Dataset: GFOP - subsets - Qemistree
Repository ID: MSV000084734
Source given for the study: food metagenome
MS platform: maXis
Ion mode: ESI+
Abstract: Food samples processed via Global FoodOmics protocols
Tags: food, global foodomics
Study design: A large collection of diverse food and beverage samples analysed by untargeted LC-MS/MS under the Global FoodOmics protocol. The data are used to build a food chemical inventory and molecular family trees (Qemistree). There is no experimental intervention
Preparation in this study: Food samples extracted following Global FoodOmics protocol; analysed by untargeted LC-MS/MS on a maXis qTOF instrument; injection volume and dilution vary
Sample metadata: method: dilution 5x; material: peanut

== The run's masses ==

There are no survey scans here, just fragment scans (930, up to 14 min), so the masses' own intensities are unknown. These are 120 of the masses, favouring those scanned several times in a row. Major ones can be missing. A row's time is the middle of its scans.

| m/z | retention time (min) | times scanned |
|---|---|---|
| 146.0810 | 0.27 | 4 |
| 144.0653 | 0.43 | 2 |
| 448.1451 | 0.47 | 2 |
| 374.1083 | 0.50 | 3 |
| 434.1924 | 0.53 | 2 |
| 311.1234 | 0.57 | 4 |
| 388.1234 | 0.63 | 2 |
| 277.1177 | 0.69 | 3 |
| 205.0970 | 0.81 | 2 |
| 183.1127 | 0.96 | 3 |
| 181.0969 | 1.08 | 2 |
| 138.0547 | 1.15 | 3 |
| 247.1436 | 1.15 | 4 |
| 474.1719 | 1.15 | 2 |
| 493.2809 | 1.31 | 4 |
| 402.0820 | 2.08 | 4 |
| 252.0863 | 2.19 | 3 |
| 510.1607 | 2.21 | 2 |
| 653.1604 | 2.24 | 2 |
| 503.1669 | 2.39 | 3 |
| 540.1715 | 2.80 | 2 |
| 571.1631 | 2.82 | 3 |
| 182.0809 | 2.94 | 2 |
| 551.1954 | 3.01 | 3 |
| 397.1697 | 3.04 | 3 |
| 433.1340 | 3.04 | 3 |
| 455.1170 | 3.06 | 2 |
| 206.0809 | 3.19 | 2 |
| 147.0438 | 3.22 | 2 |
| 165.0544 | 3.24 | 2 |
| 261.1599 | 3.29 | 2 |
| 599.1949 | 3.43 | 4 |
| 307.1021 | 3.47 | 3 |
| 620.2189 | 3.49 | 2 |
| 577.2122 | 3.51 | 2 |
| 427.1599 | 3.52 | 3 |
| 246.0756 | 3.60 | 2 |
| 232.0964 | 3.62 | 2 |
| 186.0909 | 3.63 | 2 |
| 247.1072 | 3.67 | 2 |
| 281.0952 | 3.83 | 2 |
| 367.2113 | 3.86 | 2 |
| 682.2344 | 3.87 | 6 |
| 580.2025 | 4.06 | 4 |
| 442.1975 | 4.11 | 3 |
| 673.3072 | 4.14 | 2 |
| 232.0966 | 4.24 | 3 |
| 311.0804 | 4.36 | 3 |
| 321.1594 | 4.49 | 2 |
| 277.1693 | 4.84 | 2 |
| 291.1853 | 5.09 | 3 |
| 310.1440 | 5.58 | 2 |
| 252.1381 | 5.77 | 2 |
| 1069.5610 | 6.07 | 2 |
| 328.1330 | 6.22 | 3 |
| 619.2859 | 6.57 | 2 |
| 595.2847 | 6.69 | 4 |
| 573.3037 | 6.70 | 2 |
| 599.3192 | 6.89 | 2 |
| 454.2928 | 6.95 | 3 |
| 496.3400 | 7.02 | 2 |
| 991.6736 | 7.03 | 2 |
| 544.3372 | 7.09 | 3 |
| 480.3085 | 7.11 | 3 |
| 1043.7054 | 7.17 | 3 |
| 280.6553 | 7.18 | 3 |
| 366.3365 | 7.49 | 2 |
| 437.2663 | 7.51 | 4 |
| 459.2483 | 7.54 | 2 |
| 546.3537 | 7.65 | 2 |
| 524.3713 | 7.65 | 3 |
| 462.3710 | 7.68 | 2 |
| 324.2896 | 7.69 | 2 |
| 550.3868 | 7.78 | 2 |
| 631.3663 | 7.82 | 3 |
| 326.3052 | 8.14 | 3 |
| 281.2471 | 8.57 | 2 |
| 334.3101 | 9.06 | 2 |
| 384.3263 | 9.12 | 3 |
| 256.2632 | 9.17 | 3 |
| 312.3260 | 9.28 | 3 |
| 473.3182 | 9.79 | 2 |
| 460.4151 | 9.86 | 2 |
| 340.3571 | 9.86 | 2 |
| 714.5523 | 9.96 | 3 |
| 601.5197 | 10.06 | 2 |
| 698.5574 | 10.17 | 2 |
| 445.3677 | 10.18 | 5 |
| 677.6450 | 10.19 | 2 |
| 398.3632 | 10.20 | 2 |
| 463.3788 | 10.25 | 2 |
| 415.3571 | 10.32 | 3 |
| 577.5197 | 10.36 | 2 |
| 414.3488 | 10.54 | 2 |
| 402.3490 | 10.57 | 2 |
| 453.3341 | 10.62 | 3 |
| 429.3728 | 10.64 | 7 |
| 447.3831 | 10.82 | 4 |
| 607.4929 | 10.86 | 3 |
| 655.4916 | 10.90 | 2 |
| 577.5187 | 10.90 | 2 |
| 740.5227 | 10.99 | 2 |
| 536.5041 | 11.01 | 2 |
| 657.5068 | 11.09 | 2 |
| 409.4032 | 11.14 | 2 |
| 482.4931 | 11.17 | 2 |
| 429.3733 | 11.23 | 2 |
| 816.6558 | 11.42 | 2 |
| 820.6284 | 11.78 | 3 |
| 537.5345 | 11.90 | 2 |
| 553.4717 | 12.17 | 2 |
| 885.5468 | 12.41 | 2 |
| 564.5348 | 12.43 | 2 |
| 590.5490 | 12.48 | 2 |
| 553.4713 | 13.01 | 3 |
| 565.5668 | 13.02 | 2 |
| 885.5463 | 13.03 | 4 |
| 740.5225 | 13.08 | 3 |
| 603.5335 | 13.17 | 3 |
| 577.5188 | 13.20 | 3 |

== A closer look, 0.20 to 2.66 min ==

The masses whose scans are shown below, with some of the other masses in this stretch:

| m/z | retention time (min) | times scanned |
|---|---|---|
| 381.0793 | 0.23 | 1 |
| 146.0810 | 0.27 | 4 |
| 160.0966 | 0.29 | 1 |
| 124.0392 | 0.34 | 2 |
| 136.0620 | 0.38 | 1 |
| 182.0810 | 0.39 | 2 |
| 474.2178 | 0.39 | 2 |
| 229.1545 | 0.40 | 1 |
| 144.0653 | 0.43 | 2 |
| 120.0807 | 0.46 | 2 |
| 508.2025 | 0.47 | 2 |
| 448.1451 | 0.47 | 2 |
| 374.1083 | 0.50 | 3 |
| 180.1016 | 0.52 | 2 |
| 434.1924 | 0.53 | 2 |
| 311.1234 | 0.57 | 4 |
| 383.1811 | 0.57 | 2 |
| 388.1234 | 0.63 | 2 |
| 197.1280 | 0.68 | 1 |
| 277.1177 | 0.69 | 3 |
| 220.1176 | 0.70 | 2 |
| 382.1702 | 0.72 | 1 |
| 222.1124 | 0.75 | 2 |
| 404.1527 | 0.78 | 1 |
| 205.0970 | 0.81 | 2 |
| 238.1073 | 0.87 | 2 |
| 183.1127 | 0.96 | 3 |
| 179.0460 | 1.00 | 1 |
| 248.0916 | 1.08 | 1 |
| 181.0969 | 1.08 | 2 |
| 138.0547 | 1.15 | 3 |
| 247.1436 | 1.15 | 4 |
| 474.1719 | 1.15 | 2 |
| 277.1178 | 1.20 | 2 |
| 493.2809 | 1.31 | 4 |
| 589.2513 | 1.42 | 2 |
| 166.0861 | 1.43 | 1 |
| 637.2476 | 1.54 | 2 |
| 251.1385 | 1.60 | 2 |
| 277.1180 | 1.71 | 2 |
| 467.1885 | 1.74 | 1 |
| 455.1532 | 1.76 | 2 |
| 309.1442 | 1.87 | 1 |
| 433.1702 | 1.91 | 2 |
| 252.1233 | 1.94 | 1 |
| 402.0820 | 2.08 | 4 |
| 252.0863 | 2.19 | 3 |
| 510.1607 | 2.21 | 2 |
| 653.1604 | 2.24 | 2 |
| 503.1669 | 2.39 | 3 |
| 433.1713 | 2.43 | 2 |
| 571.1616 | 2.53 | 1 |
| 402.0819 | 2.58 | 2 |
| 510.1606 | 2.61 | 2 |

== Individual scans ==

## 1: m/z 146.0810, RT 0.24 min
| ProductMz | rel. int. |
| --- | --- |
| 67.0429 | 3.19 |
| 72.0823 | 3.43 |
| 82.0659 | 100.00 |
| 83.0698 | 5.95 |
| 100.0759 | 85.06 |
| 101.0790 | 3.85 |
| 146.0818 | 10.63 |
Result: [M+H]+ of C6H11NO3; best candidate, uncertain: CN1CC(O)CC1C(=O)O. (p = 0.62). Class: Carboxylic acids and derivatives.
Candidates for C6H11NO3 [M+H]+, with the chance of each:
  CN1CC(O)CC1C(=O)O, p=0.62
  O=C(O)C1CCC(O)CN1, p=0.07
  (4-hydroxy-1-methylpyrrolidin-2-yl) formate, CN1CC(O)CC1OC=O, p=0.04
  not listed, p=0.27
Peak formulas, by exact mass:
  82.0659 = C5H8N+ (CH2O2 + H2O lost)
  100.0759 = C5H10NO+ (CH2O2 lost)
  146.0818 = precursor

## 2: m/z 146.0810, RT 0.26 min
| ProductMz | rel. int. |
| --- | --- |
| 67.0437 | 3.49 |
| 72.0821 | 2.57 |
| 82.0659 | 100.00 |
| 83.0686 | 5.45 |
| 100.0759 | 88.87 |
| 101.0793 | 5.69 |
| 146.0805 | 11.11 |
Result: [M+H]+ of C6H11NO3; best candidate, uncertain: CN1CC(O)CC1C(=O)O. (p = 0.62). Class: Carboxylic acids and derivatives.
Candidates for C6H11NO3 [M+H]+, with the chance of each:
  CN1CC(O)CC1C(=O)O, p=0.62
  O=C(O)C1CCC(O)CN1, p=0.07
  (4-hydroxy-1-methylpyrrolidin-2-yl) formate, CN1CC(O)CC1OC=O, p=0.04
  not listed, p=0.27
Peak formulas, by exact mass:
  82.0659 = C5H8N+ (CH2O2 + H2O lost)
  100.0759 = C5H10NO+ (CH2O2 lost)
  146.0805 = precursor

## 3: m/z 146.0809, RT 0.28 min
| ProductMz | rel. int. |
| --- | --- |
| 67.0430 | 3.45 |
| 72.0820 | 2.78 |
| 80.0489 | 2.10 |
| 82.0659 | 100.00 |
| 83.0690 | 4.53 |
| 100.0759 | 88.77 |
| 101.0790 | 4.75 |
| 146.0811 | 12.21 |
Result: [M+H]+ of C6H11NO3; best candidate, uncertain: CN1CC(O)CC1C(=O)O. (p = 0.62). Class: Carboxylic acids and derivatives.
Candidates for C6H11NO3 [M+H]+, with the chance of each:
  CN1CC(O)CC1C(=O)O, p=0.62
  O=C(O)C1CCC(O)CN1, p=0.07
  (4-hydroxy-1-methylpyrrolidin-2-yl) formate, CN1CC(O)CC1OC=O, p=0.04
  not listed, p=0.27
Peak formulas, by exact mass:
  82.0659 = C5H8N+ (CH2O2 + H2O lost)
  100.0759 = C5H10NO+ (CH2O2 lost)
  146.0811 = precursor

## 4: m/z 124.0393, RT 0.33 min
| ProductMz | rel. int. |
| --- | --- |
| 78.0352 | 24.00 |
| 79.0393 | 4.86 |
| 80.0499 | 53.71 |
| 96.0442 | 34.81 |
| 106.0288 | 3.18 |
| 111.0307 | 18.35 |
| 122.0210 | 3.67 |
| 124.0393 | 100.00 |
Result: Likely nicotinic acid, O=C(O)c1cccnc1 (C6H5NO2, [M+H]+). (p = 0.88). Class: Pyridines and derivatives.
Candidates for C6H5NO2 [M+H]+, with the chance of each:
  nicotinic acid, O=C(O)c1cccnc1, p=0.88
  not listed, p=0.12
Peak formulas, by exact mass:
  80.0499 = C5H6N+ (CO2 lost)
  96.0442 = C5H6NO+ (CO lost)
  106.0288 = C6H4NO+ (H2O lost)
  111.0307 = C5H5NO2+•
  124.0393 = precursor

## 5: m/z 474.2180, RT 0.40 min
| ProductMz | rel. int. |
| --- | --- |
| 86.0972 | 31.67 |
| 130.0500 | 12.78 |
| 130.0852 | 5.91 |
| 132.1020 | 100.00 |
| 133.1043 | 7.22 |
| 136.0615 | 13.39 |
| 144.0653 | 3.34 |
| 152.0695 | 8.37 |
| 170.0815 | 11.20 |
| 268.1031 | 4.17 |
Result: Small ions: 170.0815 C8H12NO3+, 132.1020 C6H14NO2+, 130.0500 C5H8NO3+, 86.0972 C5H12N+.

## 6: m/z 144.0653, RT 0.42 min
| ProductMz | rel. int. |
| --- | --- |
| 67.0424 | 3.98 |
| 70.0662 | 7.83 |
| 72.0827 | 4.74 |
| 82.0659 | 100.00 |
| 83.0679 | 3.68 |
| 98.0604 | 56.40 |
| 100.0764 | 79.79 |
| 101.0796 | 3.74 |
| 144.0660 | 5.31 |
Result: Likely formula C6H9NO3 ([M+H]+, ion C6H10NO3+). (p = 0.96).
Peak formulas, by exact mass:
  82.0659 = C5H8N+ (CH2O3 lost)
  98.0604 = C5H8NO+ (CH2O2 lost)
  100.0764 = C5H10NO+ (CO2 lost)
  144.0660 = precursor

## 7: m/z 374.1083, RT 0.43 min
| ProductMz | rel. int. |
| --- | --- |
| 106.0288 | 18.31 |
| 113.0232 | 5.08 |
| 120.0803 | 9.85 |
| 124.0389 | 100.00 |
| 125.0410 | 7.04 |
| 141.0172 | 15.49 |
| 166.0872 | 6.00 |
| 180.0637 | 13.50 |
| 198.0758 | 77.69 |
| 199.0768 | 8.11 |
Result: Likely formula C15H19NO10 ([M+H]+, ion C15H20NO10+). (p = 0.95). Class: Organooxygen compounds.
Candidates for C15H19NO10 [M+H]+, with the chance of each:
  O=C(OCC(O)COC1OC(C(=O)O)C(O)C(O)C1O)c1cccnc1 (in silico), p=0.15
  O=C(OCC(CO)OC1OC(C(=O)O)C(O)C(O)C1O)c1cccnc1 (in silico), p=0.06
  not listed, p=0.79
Peak formulas, by exact mass:
  106.0288 = C6H4NO+
  113.0232 = C5H5O3+
  120.0803 = C8H10N+
  124.0389 = C6H6NO2+
  166.0872 = C9H12NO2+
  198.0758 = C9H12NO4+ (C6H8O6 lost)

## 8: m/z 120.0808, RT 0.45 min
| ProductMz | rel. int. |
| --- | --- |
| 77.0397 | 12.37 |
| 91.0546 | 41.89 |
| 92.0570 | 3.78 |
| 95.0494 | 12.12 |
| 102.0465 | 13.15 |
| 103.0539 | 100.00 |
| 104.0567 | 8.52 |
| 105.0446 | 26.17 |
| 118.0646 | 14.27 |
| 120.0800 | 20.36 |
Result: Ion formula C8H10N+; adduct and structure open. (p = 1.00).
Peak formulas, by exact mass:
  91.0546 = C7H7+ (CH3N lost)
  102.0465 = C8H6+•
  103.0539 = C8H7+ (NH3 lost)
  120.0800 = precursor

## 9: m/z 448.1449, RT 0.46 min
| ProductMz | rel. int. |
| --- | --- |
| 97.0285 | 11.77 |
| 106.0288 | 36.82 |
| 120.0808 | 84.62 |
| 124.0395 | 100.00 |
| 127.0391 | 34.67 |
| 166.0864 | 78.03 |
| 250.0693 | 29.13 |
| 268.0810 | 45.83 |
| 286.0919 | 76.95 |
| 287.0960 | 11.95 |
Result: Likely formula C18H25NO12 ([M+H]+, ion C18H26NO12+). (p = 0.94).
Candidates for C18H25NO12 [M+H]+, with the chance of each:
  O=C(OCC1OC(OC2(CO)OC(CO)C(O)C2O)C(O)C(O)C1O)c1cccnc1 (in silico), p=0.16
  O=C(OCC1OC(OC2OC(CO)C(O)C(O)C2O)C(O)C(O)C1O)c1cccnc1 (in silico), p=0.05
  not listed, p=0.79
Peak formulas, by exact mass:
  97.0285 = C5H5O2+
  106.0288 = C6H4NO+
  120.0808 = C8H10N+
  124.0395 = C6H6NO2+
  127.0391 = C6H7O3+
  166.0864 = C9H12NO2+
  268.0810 = C12H14NO6+ (C6H12O6 lost)
  286.0919 = C12H16NO7+ (C6H10O5 lost)

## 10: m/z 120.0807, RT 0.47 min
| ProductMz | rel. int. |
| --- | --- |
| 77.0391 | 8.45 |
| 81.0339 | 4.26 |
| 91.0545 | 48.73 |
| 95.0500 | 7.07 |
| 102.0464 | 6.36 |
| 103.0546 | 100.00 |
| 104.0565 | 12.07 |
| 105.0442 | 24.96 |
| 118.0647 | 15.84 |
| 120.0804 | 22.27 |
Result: Ion formula C8H10N+; adduct and structure open. (p = 1.00).
Peak formulas, by exact mass:
  77.0391 = C6H5+ (C2H5N lost)
  91.0545 = C7H7+ (CH3N lost)
  103.0546 = C8H7+ (NH3 lost)
  120.0804 = precursor

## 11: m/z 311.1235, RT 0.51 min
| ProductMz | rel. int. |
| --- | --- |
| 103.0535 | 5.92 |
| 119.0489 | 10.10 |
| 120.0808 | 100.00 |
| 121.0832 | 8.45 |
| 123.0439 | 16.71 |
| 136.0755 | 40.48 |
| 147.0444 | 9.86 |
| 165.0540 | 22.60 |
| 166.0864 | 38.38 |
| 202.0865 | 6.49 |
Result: Likely Glutamyltyrosine, NC(CCC(=O)NC(Cc1ccc(O)cc1)C(=O)O)C(=O)O (C14H18N2O6, [M+H]+). (p = 0.74). Class: Carboxylic acids and derivatives.
Candidates for C14H18N2O6 [M+H]+, with the chance of each:
  Glutamyltyrosine, NC(CCC(=O)NC(Cc1ccc(O)cc1)C(=O)O)C(=O)O, p=0.74
  tyrosylglutamic acid, NC(Cc1ccc(O)cc1)C(=O)NC(CCC(=O)O)C(=O)O, p=0.03
  not listed, p=0.23
Peak formulas, by exact mass:
  103.0535 = C8H7+
  119.0489 = C8H7O+ (C6H12N2O5 lost)
  120.0808 = C8H10N+ phenylalanine immonium
  123.0439 = C7H7O2+ (C7H12N2O4 lost)
  136.0755 = C8H10NO+ tyrosine immonium
  147.0444 = C9H7O2+ (C5H12N2O4 lost)
  165.0540 = C9H9O3+ (*C(Cc1ccc(O)cc1)C(=O)O)
  166.0864 = C9H12NO2+ (C5H7NO4 lost)
  202.0865 = C12H12NO2+ (C2H7NO4 lost)

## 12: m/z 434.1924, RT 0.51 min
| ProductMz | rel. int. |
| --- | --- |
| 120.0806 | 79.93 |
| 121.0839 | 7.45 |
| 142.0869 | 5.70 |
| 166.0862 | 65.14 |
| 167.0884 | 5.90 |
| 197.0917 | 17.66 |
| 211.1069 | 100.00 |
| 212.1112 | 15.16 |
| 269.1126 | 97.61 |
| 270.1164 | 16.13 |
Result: Best ion formula, uncertain: C21H28N3O7+. (p = 0.66).
Peak formulas, by exact mass:
  120.0806 = C8H10N+
  142.0869 = C7H12NO2+
  166.0862 = C9H12NO2+
  197.0917 = C9H13N2O3+
  211.1069 = C10H15N2O3+
  269.1126 = C12H17N2O5+ (C9H11NO2 lost)

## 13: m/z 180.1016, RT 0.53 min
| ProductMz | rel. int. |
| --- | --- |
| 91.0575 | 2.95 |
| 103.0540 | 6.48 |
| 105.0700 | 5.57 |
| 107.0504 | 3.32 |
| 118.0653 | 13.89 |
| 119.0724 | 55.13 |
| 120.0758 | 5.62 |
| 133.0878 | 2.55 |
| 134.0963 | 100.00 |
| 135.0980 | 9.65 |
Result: Likely formula C10H13NO2 ([M+H]+, ion C10H14NO2+). (p = 0.99).
Candidates for C10H13NO2 [M+H]+, with the chance of each:
  N-Methylphenylalanine, CNC(Cc1ccccc1)C(=O)O, p=0.47
  not listed, p=0.53
Peak formulas, by exact mass:
  103.0540 = C8H7+ (C2H7NO2 lost)
  105.0700 = C8H9+ (C2H5NO2 lost)
  118.0653 = C8H8N+ (C2H6O2 lost)
  119.0724 = C8H9N+•
  134.0963 = C9H12N+ (CH2O2 lost)

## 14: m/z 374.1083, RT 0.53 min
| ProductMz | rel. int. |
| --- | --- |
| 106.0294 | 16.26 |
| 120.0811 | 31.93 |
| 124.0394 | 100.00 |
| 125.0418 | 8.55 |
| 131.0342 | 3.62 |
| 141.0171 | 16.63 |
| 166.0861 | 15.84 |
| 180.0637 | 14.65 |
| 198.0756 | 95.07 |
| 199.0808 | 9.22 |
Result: Likely formula C15H19NO10 ([M+H]+, ion C15H20NO10+). (p = 0.93). Class: Organooxygen compounds.
Candidates for C15H19NO10 [M+H]+, with the chance of each:
  O=C(OCC(O)COC1OC(C(=O)O)C(O)C(O)C1O)c1cccnc1 (in silico), p=0.15
  O=C(OCC(CO)OC1OC(C(=O)O)C(O)C(O)C1O)c1cccnc1 (in silico), p=0.06
  not listed, p=0.79
Peak formulas, by exact mass:
  106.0294 = C6H4NO+
  120.0811 = C8H10N+
  124.0394 = C6H6NO2+
  166.0861 = C9H12NO2+
  198.0756 = C9H12NO4+ (C6H8O6 lost)

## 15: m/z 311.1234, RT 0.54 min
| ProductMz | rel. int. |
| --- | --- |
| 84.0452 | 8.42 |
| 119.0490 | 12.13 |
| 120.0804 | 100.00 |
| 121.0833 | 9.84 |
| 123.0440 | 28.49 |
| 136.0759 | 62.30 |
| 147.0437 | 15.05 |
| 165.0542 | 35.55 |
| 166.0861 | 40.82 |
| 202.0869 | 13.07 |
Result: Likely Glutamyltyrosine, NC(CCC(=O)NC(Cc1ccc(O)cc1)C(=O)O)C(=O)O (C14H18N2O6, [M+H]+). (p = 0.75). Class: Carboxylic acids and derivatives.
Candidates for C14H18N2O6 [M+H]+, with the chance of each:
  Glutamyltyrosine, NC(CCC(=O)NC(Cc1ccc(O)cc1)C(=O)O)C(=O)O, p=0.75
  tyrosylglutamic acid, NC(Cc1ccc(O)cc1)C(=O)NC(CCC(=O)O)C(=O)O, p=0.03
  not listed, p=0.22
Peak formulas, by exact mass:
  84.0452 = C4H6NO+
  119.0490 = C8H7O+ (C6H12N2O5 lost)
  120.0804 = C8H10N+ phenylalanine immonium
  123.0440 = C7H7O2+ (C7H12N2O4 lost)
  136.0759 = C8H10NO+ tyrosine immonium
  147.0437 = C9H7O2+ (C5H12N2O4 lost)
  165.0542 = C9H9O3+ (*C(Cc1ccc(O)cc1)C(=O)O)
  166.0861 = C9H12NO2+ (C5H7NO4 lost)
  202.0869 = C12H12NO2+ (C2H7NO4 lost)

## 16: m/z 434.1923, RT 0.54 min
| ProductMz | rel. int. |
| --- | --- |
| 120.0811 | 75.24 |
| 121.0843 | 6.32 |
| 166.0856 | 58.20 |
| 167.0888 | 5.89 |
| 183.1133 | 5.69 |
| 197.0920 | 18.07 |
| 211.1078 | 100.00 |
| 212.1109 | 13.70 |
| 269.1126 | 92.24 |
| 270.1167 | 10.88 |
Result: Best ion formula, uncertain: C21H28N3O7+. (p = 0.66).
Peak formulas, by exact mass:
  120.0811 = C8H10N+
  166.0856 = C9H12NO2+
  183.1133 = C9H15N2O2+
  197.0920 = C9H13N2O3+
  211.1078 = C10H15N2O3+
  269.1126 = C12H17N2O5+ (C9H11NO2 lost)

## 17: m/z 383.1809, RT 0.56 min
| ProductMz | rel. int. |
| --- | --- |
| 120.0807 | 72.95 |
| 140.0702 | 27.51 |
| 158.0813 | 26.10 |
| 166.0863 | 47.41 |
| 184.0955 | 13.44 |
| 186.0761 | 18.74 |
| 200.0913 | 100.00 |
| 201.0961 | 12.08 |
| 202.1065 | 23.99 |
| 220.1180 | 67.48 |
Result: Best ion formula, uncertain: C18H27N2O7+. (p = 0.70).
Peak formulas, by exact mass:
  120.0807 = C8H10N+
  140.0702 = C7H10NO2+
  158.0813 = C7H12NO3+
  166.0863 = C9H12NO2+
  186.0761 = C8H12NO4+ (C10H15NO3 lost)
  200.0913 = C9H14NO4+ (C9H13NO3 lost)
  202.1065 = C9H16NO4+ (C9H11NO3 lost)
  220.1180 = C9H18NO5+ (C9H9NO2 lost)

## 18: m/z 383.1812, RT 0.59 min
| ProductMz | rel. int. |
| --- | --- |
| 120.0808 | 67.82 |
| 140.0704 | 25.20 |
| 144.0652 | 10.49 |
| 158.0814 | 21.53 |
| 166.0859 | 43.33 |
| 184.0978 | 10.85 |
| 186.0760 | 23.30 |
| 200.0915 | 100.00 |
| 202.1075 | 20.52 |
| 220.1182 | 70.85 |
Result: Best ion formula, uncertain: C18H27N2O7+. (p = 0.70).
Peak formulas, by exact mass:
  120.0808 = C8H10N+
  140.0704 = C7H10NO2+
  144.0652 = C6H10NO3+
  158.0814 = C7H12NO3+
  166.0859 = C9H12NO2+
  184.0978 = C9H14NO3+ (C9H13NO4 lost)
  186.0760 = C8H12NO4+ (C10H15NO3 lost)
  200.0915 = C9H14NO4+ (C9H13NO3 lost)
  202.1075 = C9H16NO4+ (C9H11NO3 lost)
  220.1182 = C9H18NO5+ (C9H9NO2 lost)

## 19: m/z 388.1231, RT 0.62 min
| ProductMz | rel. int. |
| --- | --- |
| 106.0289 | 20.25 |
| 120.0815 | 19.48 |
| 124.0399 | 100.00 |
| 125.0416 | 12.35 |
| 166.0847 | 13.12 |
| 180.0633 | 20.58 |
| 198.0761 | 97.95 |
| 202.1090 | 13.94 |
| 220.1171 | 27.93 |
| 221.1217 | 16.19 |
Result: Best ion formula, uncertain: C16H22NO10+. (p = 0.67).
Peak formulas, by exact mass:
  106.0289 = C6H4NO+
  120.0815 = C8H10N+
  124.0399 = C6H6NO2+
  198.0761 = C9H12NO4+ (C7H10O6 lost)
  220.1171 = C9H18NO5+ (C7H4O5 lost)

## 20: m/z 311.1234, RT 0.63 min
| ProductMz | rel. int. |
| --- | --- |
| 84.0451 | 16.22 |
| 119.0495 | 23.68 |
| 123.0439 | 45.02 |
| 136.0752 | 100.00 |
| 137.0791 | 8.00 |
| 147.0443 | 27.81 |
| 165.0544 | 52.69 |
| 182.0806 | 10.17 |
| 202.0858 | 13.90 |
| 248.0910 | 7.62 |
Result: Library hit: Glutamyltyrosine; C14H18N2O6; [M+H]+; NC(CCC(=O)NC(Cc1ccc(O)cc1)C(=O)O)C(=O)O. Compound class: Organic acids and derivatives > Carboxylic acids and derivatives.
Peak formulas, by exact mass:
  84.0451 = C4H6NO+
  119.0495 = C8H7O+ (C6H12N2O5 lost)
  123.0439 = C7H7O2+ (C7H12N2O4 lost)
  136.0752 = C8H10NO+ tyrosine immonium
  147.0443 = C9H7O2+ (C5H12N2O4 lost)
  165.0544 = C9H9O3+ (*C(Cc1ccc(O)cc1)C(=O)O)
  182.0806 = C9H12NO3+ (*NC(Cc1ccc(O)cc1)C(=O)O)
  202.0858 = C12H12NO2+ (C2H7NO4 lost)
  248.0910 = C13H14NO4+ (CH5NO2 lost)

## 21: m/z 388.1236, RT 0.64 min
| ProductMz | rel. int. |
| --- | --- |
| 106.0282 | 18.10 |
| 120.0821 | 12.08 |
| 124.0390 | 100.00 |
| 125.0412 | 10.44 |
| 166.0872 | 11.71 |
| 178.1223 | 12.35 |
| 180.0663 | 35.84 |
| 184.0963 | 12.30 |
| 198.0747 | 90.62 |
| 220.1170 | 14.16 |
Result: Best ion formula, uncertain: C16H22NO10+. (p = 0.67).
Peak formulas, by exact mass:
  106.0282 = C6H4NO+
  124.0390 = C6H6NO2+
  166.0872 = C9H12NO2+
  178.1223 = C11H16NO+
  180.0663 = C9H10NO3+
  184.0963 = C9H14NO3+
  220.1170 = C9H18NO5+ (C7H4O5 lost)

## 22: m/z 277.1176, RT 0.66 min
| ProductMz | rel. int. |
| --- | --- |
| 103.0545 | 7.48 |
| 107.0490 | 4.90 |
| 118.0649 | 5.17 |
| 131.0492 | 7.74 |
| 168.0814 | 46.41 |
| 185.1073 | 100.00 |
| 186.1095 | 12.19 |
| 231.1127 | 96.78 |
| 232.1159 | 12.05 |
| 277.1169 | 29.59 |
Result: Likely formula C14H16N2O4 ([M+H]+, ion C14H17N2O4+). (p = 0.97). Class: Carboxylic acids and derivatives.
Candidates for C14H16N2O4 [M+H]+, with the chance of each:
  N#CCCC(NC(Cc1ccccc1)C(=O)O)C(=O)O (in silico), p=0.16
  not listed, p=0.84
Peak formulas, by exact mass:
  103.0545 = C8H7+ (C6H10N2O4 lost)
  107.0490 = C7H7O+ (C7H10N2O3 lost)
  118.0649 = C8H8N+ (C6H9NO4 lost)
  131.0492 = C9H7O+ (C5H10N2O3 lost)
  168.0814 = C12H10N+ (C2H7NO4 lost)
  185.1073 = C12H13N2+ (C2H4O4 lost)
  231.1127 = C13H15N2O2+ (CH2O2 lost)
  277.1169 = precursor

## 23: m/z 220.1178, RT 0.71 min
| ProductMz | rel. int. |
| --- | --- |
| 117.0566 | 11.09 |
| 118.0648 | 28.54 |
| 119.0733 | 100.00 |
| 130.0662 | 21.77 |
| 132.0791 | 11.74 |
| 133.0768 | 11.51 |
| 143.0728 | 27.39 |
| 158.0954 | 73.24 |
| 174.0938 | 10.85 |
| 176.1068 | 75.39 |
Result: Ion formula C9H18NO5+; adduct and structure open. This scan alone may not settle the call. Some main peaks are unassigned, so the spectrum may be mixed.

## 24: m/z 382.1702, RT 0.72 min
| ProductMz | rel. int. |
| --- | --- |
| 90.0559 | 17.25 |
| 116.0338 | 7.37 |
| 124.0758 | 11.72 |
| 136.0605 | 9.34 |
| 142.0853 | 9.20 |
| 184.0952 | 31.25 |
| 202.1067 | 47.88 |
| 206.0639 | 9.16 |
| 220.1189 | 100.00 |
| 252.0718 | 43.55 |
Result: [M+H]+ of C15H27NO10; a weak lead is CC(C)(COC1OC(CO)C(O)C(O)C1O)C(O)C(=O)NCCC(=O)O or something close to it. (p = 0.55). Class: Fatty Acyls.
Candidates for C15H27NO10 [M+H]+, with the chance of each:
  CC(C)(COC1OC(CO)C(O)C(O)C1O)C(O)C(=O)NCCC(=O)O, p=0.24
  not listed, p=0.76
Peak formulas, by exact mass:
  90.0559 = C3H8NO2+
  116.0338 = C4H6NO3+
  124.0758 = C7H10NO+
  136.0605 = C4H10NO4+
  142.0853 = C7H12NO2+
  202.1067 = C9H16NO4+ (C6H12O6 lost)
  220.1189 = C9H18NO5+ (C6H10O5 lost)
  252.0718 = C8H14NO8+ (C7H14O2 lost)

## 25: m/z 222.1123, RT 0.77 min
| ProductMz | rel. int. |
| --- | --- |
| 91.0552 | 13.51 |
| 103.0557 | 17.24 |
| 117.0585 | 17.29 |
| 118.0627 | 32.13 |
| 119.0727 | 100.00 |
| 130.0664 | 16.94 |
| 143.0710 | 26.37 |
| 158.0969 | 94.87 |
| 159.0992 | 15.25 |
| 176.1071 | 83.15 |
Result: [M+H]+ of C12H15NO3; best candidate, uncertain: 2-(2-oxopropylamino)-3-phenylpropanoic acid, CC(=O)CNC(Cc1ccccc1)C(=O)O. (p = 0.63). Class: Carboxylic acids and derivatives.
Candidates for C12H15NO3 [M+H]+, with the chance of each:
  2-(2-oxopropylamino)-3-phenylpropanoic acid, CC(=O)CNC(Cc1ccccc1)C(=O)O, p=0.63
  not listed, p=0.37
Peak formulas, by exact mass:
  91.0552 = C7H7+ (C5H9NO3 lost)
  119.0727 = C8H9N+•
  143.0710 = C7H11O3+ (C5H5N lost)
  158.0969 = C11H12N+ (CH2O2 + H2O lost)
  176.1071 = C11H14NO+ (CH2O2 lost)

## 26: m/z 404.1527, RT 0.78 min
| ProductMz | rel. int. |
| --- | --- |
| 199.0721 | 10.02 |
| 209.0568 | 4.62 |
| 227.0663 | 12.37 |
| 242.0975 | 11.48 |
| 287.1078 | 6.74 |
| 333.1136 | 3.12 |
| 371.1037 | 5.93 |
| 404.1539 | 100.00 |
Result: Comes out with scan 24, and the two masses fit one molecule, C15H27NO10, as [M+H]+ there and [M+Na]+ here. That would make the ion C15H27NNaO10+.

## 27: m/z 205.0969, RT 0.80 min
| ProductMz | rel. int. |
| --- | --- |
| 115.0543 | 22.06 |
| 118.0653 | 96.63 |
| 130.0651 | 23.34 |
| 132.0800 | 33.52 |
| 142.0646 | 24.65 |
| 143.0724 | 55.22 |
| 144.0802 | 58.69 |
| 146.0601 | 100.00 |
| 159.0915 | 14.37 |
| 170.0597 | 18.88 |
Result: [M+H]+ of Tryptophan (C11H12N2O2); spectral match. NC(Cc1c[nH]c2ccccc12)C(=O)O. Compound class: Organoheterocyclic compounds > Indoles and derivatives.
Peak formulas, by exact mass:
  115.0543 = C9H7+ (C2H6N2O2 lost)
  118.0653 = C8H8N+ (*c1c[nH]c2ccccc12)
  130.0651 = C9H8N+ indolylmethyl (quinolinium)
  132.0800 = C9H10N+ (*Cc1c[nH]c2ccccc12)
  142.0646 = C10H8N+ (CH5NO2 lost)
  143.0724 = C10H9N+•
  144.0802 = C10H10N+ (CH3NO2 lost)
  146.0601 = C9H8NO+ (C2H5NO lost)
  159.0915 = C10H11N2+ tryptophan immonium
  170.0597 = C11H8NO+ (H2O + NH3 lost)

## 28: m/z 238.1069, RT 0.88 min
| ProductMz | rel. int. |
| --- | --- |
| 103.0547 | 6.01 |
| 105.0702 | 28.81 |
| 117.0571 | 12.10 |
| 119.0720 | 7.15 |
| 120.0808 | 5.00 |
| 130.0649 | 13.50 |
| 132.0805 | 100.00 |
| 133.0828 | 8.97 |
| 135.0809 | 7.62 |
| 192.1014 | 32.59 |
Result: [M+H]+ of C12H15NO4; a weak lead is 2-[(2-methoxyacetyl)amino]-3-phenylpropanoic acid, COCC(=O)NC(Cc1ccccc1)C(=O)O or something close to it. (p = 0.51). Class: Carboxylic acids and derivatives.
Candidates for C12H15NO4 [M+H]+, with the chance of each:
  2-[(2-methoxyacetyl)amino]-3-phenylpropanoic acid, COCC(=O)NC(Cc1ccccc1)C(=O)O, p=0.34
  N-lactoyl-phenylalanine, CC(O)C(=O)NC(Cc1ccccc1)C(=O)O, p=0.05
  not listed, p=0.61
Peak formulas, by exact mass:
  103.0547 = C8H7+ (C4H9NO4 lost)
  105.0702 = C8H9+ (C4H7NO4 lost)
  117.0571 = C8H7N+•
  120.0808 = C8H10N+ (C4H6O4 lost)
  130.0649 = C9H8N+ (C3H8O4 lost)
  132.0805 = C9H10N+ (C3H6O4 lost)
  135.0809 = C9H11O+ (C3H5NO3 lost)
  192.1014 = C11H14NO2+ (CH2O2 lost)

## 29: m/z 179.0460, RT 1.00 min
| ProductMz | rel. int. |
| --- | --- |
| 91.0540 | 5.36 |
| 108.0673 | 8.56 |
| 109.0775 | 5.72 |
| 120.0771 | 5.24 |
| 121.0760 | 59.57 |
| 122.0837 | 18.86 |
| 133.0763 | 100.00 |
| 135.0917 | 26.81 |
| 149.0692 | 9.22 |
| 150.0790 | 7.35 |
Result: Small ions: 91.0540 C7H7+.

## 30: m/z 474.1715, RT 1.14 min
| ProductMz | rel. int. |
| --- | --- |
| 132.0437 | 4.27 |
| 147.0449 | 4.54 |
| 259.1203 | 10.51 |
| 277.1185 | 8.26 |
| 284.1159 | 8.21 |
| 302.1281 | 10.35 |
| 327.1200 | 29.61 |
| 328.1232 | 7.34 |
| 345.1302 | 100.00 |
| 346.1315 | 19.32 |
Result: Likely Folinic acid, Nc1nc(=O)c2c([nH]1)NCC(CNc1ccc(C(=O)NC(CCC(=O)O)C(=O)O)cc1)N2C=O (C20H23N7O7, [M+H]+). (p = 0.74). Class: Carboxylic acids and derivatives.
Candidates for C20H23N7O7 [M+H]+, with the chance of each:
  Folinic acid, Nc1nc(=O)c2c([nH]1)NCC(CNc1ccc(C(=O)NC(CCC(=O)O)C(=O)O)cc1)N2C=O, p=0.74
  CN1C(=O)c2nc(N)nc(=O)n2CC1CNc1ccc(C(=O)NC(CCC(=O)O)C(=O)O)cc1, p=0.05
  10-Formyltetrahydrofolate, Nc1nc2c(c(=O)[nH]1)NC(CN(C=O)c1ccc(C(=O)NC(CCC(=O)O)C(=O)O)cc1)CN2, p=0.03
  not listed, p=0.18
Peak formulas, by exact mass:
  132.0437 = C8H6NO+
  147.0449 = C9H7O2+
  259.1203 = C15H17NO3+•
  345.1302 = C15H17N6O4+ (C5H7NO3 lost)

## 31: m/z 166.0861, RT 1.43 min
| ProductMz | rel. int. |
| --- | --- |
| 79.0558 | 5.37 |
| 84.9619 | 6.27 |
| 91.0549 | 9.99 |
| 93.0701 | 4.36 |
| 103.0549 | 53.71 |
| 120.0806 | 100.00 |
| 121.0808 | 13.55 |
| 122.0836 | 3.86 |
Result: Neutral formula C9H11NO2 ([M+H]+); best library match Phenylalanine, SMILES NC(Cc1ccccc1)C(=O)O. Belongs to Carboxylic acids and derivatives.
Peak formulas, by exact mass:
  91.0549 = C7H7+ benzyl/tropylium
  93.0701 = C7H9+ (*Cc1ccccc1)
  103.0549 = C8H7+ (CH5NO2 lost)
  120.0806 = C8H10N+ phenylalanine immonium

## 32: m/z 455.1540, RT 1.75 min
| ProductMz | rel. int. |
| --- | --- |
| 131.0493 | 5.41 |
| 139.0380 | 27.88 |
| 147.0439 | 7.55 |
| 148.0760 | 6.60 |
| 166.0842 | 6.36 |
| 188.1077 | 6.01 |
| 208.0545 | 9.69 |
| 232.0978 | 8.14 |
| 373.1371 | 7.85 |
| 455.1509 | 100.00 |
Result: Neutral losses: C12H20O10 to 131.0493. Formula candidates: C20H24N4NaO7+ 0.11.

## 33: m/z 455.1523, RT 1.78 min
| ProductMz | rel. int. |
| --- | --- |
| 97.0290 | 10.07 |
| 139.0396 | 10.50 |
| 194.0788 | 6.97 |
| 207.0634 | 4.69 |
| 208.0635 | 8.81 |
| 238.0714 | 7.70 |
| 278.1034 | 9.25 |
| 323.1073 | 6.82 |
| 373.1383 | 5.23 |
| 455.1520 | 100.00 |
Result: Best ion formula, uncertain: C19H28NaO11+. Another ion of the same compound would help confirm this.

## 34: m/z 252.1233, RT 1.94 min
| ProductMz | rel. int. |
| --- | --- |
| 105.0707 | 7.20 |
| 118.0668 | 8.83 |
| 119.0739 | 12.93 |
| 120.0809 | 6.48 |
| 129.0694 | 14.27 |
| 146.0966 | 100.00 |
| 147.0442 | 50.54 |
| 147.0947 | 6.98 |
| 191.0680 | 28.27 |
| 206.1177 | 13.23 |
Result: Likely formula C13H17NO4 ([M+H]+, ion C13H18NO4+). (p = 0.94). Class: Carboxylic acids and derivatives.
Candidates for C13H17NO4 [M+H]+, with the chance of each:
  1-methyl hydrogen 3-phenyl-2(s),2'(s)-iminodipropionate, COC(=O)C(Cc1ccccc1)NC(C)C(=O)O, p=0.24
  not listed, p=0.76
Peak formulas, by exact mass:
  105.0707 = C8H9+ (C5H9NO4 lost)
  119.0739 = C8H9N+•
  120.0809 = C8H10N+ (C5H8O4 lost)
  129.0694 = C10H9+ (C3H9NO4 lost)
  146.0966 = C10H12N+ (C3H6O4 lost)
  147.0442 = C9H7O2+ (C4H11NO2 lost)
  206.1177 = C12H16NO2+ (CH2O2 lost)

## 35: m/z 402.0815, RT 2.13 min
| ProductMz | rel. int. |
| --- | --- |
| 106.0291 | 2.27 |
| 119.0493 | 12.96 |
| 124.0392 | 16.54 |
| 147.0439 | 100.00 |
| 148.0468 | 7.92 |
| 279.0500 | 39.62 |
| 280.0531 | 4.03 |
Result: Likely formula C19H15NO9 ([M+H]+, ion C19H16NO9+). (p = 0.98). Class: Carboxylic acids and derivatives.
Candidates for C19H15NO9 [M+H]+, with the chance of each:
  O=C(C=Cc1ccc(O)cc1)OC(C(=O)O)C(OC(=O)c1cccnc1)C(=O)O (in silico), p=0.21
  not listed, p=0.79
Peak formulas, by exact mass:
  119.0493 = C8H7O+
  124.0392 = C6H6NO2+
  147.0439 = C9H7O2+
  279.0500 = C13H11O7+ (C6H5NO2 lost)

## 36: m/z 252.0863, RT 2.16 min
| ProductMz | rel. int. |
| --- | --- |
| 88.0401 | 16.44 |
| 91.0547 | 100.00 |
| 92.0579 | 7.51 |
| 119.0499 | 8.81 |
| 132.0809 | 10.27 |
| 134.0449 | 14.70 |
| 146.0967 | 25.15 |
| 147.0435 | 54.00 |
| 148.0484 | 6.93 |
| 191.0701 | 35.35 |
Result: Best formula C12H13NO5 as [M+H]+; not identified further.
Peak formulas, by exact mass:
  88.0401 = C3H6NO2+ (C9H8O3 lost)
  91.0547 = C7H7+ (C5H7NO5 lost)
  119.0499 = C8H7O+ (C4H7NO4 lost)
  132.0809 = C9H10N+ (C3H4O5 lost)
  134.0449 = C4H8NO4+ (C8H6O lost)
  146.0967 = C10H12N+ (C2H2O5 lost)
  147.0435 = C9H7O2+ (C3H7NO3 lost)
  191.0701 = C11H11O3+ (CH3NO2 lost)

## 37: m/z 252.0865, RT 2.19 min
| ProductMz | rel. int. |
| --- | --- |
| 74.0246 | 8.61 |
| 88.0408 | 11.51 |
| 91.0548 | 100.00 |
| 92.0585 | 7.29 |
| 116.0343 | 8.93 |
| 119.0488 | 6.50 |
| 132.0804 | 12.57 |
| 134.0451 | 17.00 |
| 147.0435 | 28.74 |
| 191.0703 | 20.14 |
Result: Likely Phenylacetylaspartic acid, O=C(O)CC(NC(=O)Cc1ccccc1)C(=O)O (C12H13NO5, [M+H]+). (p = 0.75). Class: Carboxylic acids and derivatives.
Candidates for C12H13NO5 [M+H]+, with the chance of each:
  Phenylacetylaspartic acid, O=C(O)CC(NC(=O)Cc1ccccc1)C(=O)O, p=0.75
  not listed, p=0.25
Peak formulas, by exact mass:
  74.0246 = C2H4NO2+ (C10H10O3 lost)
  91.0548 = C7H7+ benzyl/tropylium
  116.0343 = C4H6NO3+ (C8H8O2 lost)
  119.0488 = C8H7O+ (*C(=O)Cc1ccccc1)
  132.0804 = C9H10N+ (C3H4O5 lost)
  134.0451 = C4H8NO4+ (*NC(CC(=O)O)C(=O)O)
  147.0435 = C9H7O2+ (C3H7NO3 lost)
  191.0703 = C11H11O3+ (CH3NO2 lost)

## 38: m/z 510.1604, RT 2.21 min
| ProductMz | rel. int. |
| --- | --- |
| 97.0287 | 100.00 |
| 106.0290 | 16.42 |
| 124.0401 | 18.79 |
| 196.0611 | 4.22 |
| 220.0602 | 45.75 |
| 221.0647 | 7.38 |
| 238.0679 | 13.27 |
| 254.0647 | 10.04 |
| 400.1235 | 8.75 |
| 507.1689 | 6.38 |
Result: Likely formula C23H27NO12 ([M+H]+, ion C23H28NO12+). (p = 0.97). Class: Organooxygen compounds.
Candidates for C23H27NO12 [M+H]+, with the chance of each:
  O=C(OCC1(O)COC(OC2C(Oc3ccc(O)cc3)OC(CO)C(O)C2O)C1O)c1cccnc1 (in silico), p=0.22
  not listed, p=0.78
Peak formulas, by exact mass:
  97.0287 = C5H5O2+
  106.0290 = C6H4NO+
  124.0401 = C6H6NO2+
  196.0611 = C9H10NO4+
  220.0602 = C11H10NO4+
  400.1235 = C17H22NO10+ (C6H6O2 lost)

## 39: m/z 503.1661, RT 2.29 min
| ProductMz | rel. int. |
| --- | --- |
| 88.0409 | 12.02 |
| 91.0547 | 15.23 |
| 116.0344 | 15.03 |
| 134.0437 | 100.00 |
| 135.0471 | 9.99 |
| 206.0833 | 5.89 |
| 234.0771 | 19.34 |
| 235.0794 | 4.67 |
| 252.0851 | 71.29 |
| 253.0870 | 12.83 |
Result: Ion formula C24H27N2O10+; adduct and structure open.

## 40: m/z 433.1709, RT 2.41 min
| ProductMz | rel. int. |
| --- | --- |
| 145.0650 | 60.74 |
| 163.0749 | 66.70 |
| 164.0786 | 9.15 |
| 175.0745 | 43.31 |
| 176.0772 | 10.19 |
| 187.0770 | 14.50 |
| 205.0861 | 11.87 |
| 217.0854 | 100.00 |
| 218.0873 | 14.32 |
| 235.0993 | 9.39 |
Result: Ion formula C19H29O11+; adduct and structure open. (p = 1.00).
Peak formulas, by exact mass:
  145.0650 = C10H9O+
  163.0749 = C10H11O2+
  175.0745 = C11H11O2+
  205.0861 = C12H13O3+
  217.0854 = C13H13O3+

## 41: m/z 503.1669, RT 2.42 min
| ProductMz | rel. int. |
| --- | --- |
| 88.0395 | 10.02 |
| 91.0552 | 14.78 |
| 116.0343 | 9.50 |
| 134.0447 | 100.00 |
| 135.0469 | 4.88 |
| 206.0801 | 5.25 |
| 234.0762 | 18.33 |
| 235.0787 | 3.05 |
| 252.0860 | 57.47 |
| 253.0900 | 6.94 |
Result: Ion formula C24H27N2O10+; adduct and structure open. (p = 0.99). Class: Carboxylic acids and derivatives.
Peak formulas, by exact mass:
  88.0395 = C3H6NO2+
  91.0552 = C7H7+
  116.0343 = C4H6NO3+
  134.0447 = C4H8NO4+
  234.0762 = C12H12NO4+
  252.0860 = C12H14NO5+

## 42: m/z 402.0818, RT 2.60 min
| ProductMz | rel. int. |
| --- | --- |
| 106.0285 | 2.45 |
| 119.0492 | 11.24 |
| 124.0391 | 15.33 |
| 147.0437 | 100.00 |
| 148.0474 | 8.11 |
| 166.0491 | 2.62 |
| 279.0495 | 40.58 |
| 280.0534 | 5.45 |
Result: Likely formula C19H15NO9 ([M+H]+, ion C19H16NO9+). (p = 0.98). Class: Carboxylic acids and derivatives.
Candidates for C19H15NO9 [M+H]+, with the chance of each:
  O=C(C=Cc1ccc(O)cc1)OC(C(=O)O)C(OC(=O)c1cccnc1)C(=O)O (in silico), p=0.21
  not listed, p=0.79
Peak formulas, by exact mass:
  119.0492 = C8H7O+
  124.0391 = C6H6NO2+
  147.0437 = C9H7O2+
  279.0495 = C13H11O7+ (C6H5NO2 lost)

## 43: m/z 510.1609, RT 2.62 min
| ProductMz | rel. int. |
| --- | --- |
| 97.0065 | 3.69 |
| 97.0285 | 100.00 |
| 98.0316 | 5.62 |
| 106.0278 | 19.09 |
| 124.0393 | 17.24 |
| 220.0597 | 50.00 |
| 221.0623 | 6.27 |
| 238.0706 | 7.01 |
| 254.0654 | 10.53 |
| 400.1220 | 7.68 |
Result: Likely formula C23H27NO12 ([M+H]+, ion C23H28NO12+). (p = 0.97). Class: Organooxygen compounds.
Candidates for C23H27NO12 [M+H]+, with the chance of each:
  O=C(OCC1(O)COC(OC2C(Oc3ccc(O)cc3)OC(CO)C(O)C2O)C1O)c1cccnc1 (in silico), p=0.22
  not listed, p=0.78
Peak formulas, by exact mass:
  97.0285 = C5H5O2+
  106.0278 = C6H4NO+
  124.0393 = C6H6NO2+
  220.0597 = C11H10NO4+
  238.0706 = C11H12NO5+
  254.0654 = C11H12NO6+

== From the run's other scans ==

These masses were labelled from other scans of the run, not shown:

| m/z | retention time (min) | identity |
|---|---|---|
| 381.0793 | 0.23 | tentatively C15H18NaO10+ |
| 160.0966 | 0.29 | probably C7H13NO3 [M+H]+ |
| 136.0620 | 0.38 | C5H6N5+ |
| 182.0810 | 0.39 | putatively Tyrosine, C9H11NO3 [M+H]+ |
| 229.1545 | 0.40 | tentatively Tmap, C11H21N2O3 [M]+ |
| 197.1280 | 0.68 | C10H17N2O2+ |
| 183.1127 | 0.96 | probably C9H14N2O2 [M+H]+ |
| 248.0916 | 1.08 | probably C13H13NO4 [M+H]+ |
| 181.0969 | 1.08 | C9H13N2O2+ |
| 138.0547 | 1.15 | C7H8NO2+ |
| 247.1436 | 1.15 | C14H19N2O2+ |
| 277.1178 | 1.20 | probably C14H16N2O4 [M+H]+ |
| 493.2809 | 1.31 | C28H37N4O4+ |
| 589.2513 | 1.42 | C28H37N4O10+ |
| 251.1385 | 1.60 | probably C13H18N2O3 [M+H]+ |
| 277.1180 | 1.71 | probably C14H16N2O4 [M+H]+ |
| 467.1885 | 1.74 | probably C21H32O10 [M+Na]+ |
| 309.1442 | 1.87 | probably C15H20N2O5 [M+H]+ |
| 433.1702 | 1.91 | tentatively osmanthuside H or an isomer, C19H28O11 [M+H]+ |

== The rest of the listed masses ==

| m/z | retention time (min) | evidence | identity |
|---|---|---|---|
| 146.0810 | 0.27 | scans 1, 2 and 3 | tentatively CN1CC(O)CC1C(=O)O, C6H11NO3 [M+H]+ |
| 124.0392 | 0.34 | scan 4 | likely nicotinic acid, C6H5NO2 [M+H]+ |
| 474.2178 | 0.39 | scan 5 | unknown |
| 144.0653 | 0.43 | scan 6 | probably C6H9NO3 [M+H]+ |
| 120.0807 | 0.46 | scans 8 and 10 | C8H10N+ |
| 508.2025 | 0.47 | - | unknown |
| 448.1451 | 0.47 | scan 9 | probably C18H25NO12 [M+H]+ |
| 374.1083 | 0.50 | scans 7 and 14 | probably C15H19NO10 [M+H]+ |
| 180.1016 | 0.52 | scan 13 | probably C10H13NO2 [M+H]+ |
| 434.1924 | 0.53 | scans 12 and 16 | tentatively C21H28N3O7+ |
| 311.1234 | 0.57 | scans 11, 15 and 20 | likely Glutamyltyrosine, C14H18N2O6 [M+H]+ |
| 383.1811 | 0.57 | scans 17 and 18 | tentatively C18H27N2O7+ |
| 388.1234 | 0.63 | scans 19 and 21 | tentatively C16H22NO10+ |
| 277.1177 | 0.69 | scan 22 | probably C14H16N2O4 [M+H]+ |
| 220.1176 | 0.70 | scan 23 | probably C9H18NO5+ (the spectrum may be mixed) |
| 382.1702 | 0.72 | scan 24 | tentatively CC(C)(COC1OC(CO)C(O)C(O)C1O)C(O)C(=O)NCCC(=O)O or an isomer, C15H27NO10 [M+H]+ |
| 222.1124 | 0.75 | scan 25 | tentatively 2-(2-oxopropylamino)-3-phenylpropanoic acid, C12H15NO3 [M+H]+ |
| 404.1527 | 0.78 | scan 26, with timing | probably [M+Na]+ of the molecule that gives 382.1702 (C15H27NO10) |
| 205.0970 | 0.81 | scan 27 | putatively Tryptophan, C11H12N2O2 [M+H]+ |
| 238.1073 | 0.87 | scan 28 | tentatively 2-[(2-methoxyacetyl)amino]-3-phenylpropanoic acid or an isomer, C12H15NO4 [M+H]+ |
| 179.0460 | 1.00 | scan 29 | unknown |
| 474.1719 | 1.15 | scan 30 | likely Folinic acid, C20H23N7O7 [M+H]+ |
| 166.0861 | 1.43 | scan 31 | putatively Phenylalanine, C9H11NO2 [M+H]+ |
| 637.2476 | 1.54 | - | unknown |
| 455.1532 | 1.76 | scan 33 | tentatively C19H28NaO11+ |
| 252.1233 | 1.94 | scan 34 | probably C13H17NO4 [M+H]+ |
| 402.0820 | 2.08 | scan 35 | probably C19H15NO9 [M+H]+ |
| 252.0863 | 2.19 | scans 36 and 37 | likely Phenylacetylaspartic acid, C12H13NO5 [M+H]+ |
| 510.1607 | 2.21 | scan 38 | probably C23H27NO12 [M+H]+ |
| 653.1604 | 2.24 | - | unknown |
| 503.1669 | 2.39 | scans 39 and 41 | probably C24H27N2O10+ |
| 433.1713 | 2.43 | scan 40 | C19H29O11+ |
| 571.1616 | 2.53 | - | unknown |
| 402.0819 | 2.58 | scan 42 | probably C19H15NO9 [M+H]+ |
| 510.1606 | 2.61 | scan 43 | probably C23H27NO12 [M+H]+ |

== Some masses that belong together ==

- At 0.72 min, 2 masses probably come from one molecule, tentatively CC(C)(COC1OC(CO)C(O)C(O)C1O)C(O)C(=O)NCCC(=O)O or an isomer (C15H27NO10): 382.1702 [M+H]+ and 404.1527 [M+Na]+.